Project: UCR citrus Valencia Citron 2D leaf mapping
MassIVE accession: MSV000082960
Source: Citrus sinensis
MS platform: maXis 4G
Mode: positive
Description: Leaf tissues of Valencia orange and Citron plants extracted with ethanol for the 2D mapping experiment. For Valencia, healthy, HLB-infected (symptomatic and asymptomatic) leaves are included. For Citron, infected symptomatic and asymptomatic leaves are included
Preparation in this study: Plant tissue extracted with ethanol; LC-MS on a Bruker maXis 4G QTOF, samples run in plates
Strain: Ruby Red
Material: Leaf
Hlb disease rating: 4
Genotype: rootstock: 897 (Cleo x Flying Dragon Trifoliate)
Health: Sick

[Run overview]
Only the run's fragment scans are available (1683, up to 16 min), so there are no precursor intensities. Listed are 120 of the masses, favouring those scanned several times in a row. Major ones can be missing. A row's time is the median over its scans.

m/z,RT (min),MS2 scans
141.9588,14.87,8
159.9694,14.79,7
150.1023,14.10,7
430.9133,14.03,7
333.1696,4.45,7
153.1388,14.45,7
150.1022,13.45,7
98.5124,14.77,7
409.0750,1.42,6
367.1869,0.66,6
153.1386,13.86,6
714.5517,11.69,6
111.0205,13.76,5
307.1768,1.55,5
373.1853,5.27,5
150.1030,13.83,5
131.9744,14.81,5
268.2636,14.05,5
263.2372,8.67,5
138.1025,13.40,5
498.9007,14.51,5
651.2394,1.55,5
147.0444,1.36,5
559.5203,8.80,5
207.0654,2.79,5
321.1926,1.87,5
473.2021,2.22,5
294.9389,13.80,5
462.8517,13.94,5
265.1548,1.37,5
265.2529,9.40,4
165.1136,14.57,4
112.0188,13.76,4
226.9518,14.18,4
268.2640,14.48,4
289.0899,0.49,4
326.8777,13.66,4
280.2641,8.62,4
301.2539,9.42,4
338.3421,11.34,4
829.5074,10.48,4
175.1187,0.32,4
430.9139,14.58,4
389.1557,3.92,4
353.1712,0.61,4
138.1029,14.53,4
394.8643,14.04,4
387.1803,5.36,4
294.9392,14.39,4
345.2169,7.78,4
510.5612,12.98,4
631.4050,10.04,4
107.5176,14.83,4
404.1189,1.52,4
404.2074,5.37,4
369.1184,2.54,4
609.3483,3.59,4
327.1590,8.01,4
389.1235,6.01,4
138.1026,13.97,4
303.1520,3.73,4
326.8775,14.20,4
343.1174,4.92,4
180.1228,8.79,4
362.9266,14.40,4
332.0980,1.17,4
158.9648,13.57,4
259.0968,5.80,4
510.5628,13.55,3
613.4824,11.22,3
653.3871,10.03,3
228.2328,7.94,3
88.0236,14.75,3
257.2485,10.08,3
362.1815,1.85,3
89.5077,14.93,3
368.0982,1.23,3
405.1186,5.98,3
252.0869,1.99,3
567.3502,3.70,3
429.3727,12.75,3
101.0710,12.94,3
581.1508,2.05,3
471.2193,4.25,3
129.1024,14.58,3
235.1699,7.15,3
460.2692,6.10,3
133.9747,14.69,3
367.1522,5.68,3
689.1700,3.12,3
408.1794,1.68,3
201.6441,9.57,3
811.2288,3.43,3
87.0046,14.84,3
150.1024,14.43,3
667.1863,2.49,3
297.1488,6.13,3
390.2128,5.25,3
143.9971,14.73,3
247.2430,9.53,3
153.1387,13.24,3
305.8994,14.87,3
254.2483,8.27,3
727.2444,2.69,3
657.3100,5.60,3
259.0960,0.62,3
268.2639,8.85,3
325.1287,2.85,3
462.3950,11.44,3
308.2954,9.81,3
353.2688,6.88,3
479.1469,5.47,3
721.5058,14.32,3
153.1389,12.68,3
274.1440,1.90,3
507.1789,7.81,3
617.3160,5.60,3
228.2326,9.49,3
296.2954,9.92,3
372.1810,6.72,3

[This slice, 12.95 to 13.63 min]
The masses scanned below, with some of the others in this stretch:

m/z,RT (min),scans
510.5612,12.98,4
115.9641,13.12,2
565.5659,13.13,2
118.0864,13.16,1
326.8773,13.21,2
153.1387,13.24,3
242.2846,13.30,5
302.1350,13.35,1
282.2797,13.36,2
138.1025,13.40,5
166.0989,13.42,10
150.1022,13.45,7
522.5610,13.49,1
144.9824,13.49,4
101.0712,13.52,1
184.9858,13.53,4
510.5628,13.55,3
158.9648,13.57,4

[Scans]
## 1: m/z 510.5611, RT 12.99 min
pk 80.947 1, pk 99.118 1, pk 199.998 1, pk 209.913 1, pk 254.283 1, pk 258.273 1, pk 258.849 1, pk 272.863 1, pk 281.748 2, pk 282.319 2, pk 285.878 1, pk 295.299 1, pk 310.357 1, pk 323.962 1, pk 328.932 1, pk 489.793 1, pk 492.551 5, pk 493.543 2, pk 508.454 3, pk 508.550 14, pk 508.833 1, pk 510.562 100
Ion formula probably C34H72NO+.

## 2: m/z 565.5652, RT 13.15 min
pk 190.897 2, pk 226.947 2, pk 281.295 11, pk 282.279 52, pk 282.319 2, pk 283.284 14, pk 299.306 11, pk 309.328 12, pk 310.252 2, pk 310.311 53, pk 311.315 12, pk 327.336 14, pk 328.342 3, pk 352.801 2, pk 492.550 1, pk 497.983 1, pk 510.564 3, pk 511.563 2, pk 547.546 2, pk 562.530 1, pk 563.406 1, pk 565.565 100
Likely N-[2-(hexadecanoylamino)ethyl]octadecanamide, CCCCCCCCCCCCCCCCCC(=O)NCCNC(=O)CCCCCCCCCCCCCCC or a close isomer (C36H72N2O2, [M+H]+).
Peak assignments:
  281.295: C18H37N2+
  282.279: C18H36NO+
  299.306: C18H39N2O+
  309.328: C20H41N2+
  310.311: C20H40NO+
  327.336: C20H43N2O+
  510.564: C34H72NO+ (C2HNO lost)
  565.565: C36H73N2O2+ (precursor)

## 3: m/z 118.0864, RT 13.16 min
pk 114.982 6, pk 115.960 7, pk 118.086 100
Composition C5H12NO2+; not identified further.

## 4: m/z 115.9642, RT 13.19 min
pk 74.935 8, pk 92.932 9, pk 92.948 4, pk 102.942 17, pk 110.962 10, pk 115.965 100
Likely inorganic or metal-containing ion. A better scan would help confirm this.

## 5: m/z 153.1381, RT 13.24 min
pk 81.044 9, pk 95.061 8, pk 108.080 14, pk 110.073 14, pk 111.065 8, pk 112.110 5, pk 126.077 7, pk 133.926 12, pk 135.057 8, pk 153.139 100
Ion formula probably C9H17N2+. A better scan would help confirm this.

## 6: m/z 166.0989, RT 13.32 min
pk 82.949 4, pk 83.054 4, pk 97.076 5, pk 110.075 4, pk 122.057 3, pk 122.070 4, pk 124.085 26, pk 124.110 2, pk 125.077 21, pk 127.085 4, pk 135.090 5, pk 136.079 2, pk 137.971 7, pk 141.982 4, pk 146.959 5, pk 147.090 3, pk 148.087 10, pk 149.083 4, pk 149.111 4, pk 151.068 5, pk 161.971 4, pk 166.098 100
Ion formula probably C8H12N3O+. A better scan would help confirm this.

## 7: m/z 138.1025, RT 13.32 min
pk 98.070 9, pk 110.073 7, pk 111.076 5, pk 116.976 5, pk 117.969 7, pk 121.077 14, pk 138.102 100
Ion C7H12N3+, likely [M+H]+ of C7H11N3; structure open.

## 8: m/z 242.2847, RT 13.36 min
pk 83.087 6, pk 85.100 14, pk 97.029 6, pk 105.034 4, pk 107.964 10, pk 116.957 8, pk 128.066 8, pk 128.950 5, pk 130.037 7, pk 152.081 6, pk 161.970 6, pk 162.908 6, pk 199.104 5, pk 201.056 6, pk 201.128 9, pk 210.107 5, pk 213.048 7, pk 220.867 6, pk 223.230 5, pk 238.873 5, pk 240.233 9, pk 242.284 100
Ion formula probably C16H36N+.

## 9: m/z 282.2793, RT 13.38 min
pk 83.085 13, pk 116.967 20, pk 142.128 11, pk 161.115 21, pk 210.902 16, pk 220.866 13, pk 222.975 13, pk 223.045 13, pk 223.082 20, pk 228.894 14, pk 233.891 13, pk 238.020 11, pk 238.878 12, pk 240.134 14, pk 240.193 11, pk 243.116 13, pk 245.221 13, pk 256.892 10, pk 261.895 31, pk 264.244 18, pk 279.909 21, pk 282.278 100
Ion formula probably C18H36NO+. Some main peaks are unassigned, so the spectrum may be mixed.

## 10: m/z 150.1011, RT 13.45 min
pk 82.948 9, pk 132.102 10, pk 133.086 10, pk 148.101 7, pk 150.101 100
Composition C8H12N3+; not identified further. A better scan would help confirm this.

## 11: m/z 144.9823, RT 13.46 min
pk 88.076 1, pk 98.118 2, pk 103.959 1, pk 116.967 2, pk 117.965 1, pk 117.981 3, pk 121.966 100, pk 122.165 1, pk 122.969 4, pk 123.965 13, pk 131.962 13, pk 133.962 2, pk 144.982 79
Likely inorganic or metal-containing ion.

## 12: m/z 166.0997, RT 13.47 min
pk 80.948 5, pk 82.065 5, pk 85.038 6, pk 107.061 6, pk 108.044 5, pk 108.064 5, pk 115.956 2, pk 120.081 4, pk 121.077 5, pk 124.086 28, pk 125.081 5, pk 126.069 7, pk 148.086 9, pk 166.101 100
Mass differences fit CH3NO to 121.077. Small ions: 120.081 C8H10N+. Often a marker: 120.081 (phenylalanine immonium); isomers are possible.

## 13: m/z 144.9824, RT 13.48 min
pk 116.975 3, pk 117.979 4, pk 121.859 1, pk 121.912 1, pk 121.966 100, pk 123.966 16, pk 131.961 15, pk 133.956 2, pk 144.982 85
Likely inorganic or metal-containing ion.

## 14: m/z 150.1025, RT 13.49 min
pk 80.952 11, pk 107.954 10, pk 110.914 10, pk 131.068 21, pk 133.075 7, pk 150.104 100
Ion formula probably C8H12N3+. A better scan would help confirm this.

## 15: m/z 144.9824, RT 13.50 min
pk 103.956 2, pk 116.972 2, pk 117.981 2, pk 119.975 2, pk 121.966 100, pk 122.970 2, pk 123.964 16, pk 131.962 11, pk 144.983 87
Likely inorganic or metal-containing ion.

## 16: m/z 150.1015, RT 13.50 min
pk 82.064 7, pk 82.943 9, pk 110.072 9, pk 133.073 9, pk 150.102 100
Ion formula probably C8H12N3+.

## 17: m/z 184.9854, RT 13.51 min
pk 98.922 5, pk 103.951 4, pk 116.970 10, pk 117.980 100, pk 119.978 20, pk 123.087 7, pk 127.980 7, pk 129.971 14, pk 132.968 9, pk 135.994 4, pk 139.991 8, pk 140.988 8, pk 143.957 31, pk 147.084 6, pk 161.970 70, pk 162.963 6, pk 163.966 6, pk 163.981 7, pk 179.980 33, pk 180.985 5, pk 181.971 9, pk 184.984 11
Likely inorganic or metal-containing ion.

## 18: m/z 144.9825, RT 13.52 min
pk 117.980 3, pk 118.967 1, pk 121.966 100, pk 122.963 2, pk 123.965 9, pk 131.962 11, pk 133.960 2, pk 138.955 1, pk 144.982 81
Likely inorganic or metal-containing ion. A better scan would help confirm this.

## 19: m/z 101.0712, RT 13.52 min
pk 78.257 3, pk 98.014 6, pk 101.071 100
Ion formula probably C4H9N2O+. A better scan would help confirm this.

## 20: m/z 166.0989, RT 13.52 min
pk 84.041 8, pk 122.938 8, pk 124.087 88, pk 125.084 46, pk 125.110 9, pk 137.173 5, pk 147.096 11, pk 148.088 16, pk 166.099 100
Mass differences fit H2O to 148.088, C2H2O to 124.087. Tentative formulas, best first: C8H12N3O+ 0.50.

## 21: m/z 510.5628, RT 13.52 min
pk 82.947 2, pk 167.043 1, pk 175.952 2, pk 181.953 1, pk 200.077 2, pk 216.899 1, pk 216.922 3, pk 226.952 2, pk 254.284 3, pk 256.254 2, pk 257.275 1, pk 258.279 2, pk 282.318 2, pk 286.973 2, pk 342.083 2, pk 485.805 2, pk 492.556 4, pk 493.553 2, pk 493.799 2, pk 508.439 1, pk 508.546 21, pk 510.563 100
Tentative formulas, best first: C34H72NO+ 0.15.

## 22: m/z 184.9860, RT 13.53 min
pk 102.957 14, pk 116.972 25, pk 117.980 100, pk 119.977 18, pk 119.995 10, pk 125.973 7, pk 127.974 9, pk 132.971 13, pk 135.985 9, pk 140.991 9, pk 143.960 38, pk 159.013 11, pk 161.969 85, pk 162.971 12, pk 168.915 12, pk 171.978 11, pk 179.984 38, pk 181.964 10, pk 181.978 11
Likely inorganic or metal-containing ion.

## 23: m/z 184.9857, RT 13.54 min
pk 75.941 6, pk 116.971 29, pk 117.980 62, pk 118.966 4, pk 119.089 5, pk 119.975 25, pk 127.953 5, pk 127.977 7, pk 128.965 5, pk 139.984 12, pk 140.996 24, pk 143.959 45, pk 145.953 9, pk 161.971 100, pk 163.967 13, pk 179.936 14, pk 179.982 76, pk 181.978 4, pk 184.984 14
Likely inorganic or metal-containing ion.

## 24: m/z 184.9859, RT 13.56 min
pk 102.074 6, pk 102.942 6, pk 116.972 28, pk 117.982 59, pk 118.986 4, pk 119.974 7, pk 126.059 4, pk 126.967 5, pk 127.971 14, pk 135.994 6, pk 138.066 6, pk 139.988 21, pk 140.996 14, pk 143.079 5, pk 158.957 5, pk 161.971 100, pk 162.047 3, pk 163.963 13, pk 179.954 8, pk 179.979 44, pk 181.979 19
Likely inorganic or metal-containing ion.

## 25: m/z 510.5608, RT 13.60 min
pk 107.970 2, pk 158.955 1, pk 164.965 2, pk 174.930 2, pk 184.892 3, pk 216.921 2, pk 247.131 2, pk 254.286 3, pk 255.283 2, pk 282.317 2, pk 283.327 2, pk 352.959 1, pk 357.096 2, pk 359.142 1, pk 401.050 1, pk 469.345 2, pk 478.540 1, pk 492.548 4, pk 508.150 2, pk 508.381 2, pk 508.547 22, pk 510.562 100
Ion formula probably C34H72NO+.

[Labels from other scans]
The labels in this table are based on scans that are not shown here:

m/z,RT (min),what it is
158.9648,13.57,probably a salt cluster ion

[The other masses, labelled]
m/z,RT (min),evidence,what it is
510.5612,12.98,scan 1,tentatively C34H72NO+
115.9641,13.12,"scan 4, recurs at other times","probably an inorganic or metal-containing ion (perhaps background, or a peak's tail)"
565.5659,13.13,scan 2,"likely N-[2-(hexadecanoylamino)ethyl]octadecanamide or an isomer, C36H72N2O2 [M+H]+, usually a lab contaminant"
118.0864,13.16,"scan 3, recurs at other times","probably C5H12NO2+ (perhaps background, or a peak's tail)"
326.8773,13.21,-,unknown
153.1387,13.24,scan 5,tentatively C9H17N2+
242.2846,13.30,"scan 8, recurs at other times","tentatively C16H36N+ (perhaps background, or a peak's tail)"
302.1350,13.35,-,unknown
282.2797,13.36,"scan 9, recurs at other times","tentatively C18H36NO+ (the spectrum may be mixed) (perhaps background, or a peak's tail)"
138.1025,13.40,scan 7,probably C7H11N3 [M+H]+
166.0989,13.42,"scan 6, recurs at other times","tentatively C8H12N3O+ (perhaps background, or a peak's tail)"
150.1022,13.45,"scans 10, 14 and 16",probably C8H12N3+
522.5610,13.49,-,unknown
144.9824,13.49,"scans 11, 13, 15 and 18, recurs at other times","probably an inorganic or metal-containing ion (perhaps background, or a peak's tail)"
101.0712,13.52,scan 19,tentatively C4H9N2O+
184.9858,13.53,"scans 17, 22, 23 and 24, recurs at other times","probably an inorganic or metal-containing ion (perhaps background, or a peak's tail)"
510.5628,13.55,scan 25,tentatively C34H72NO+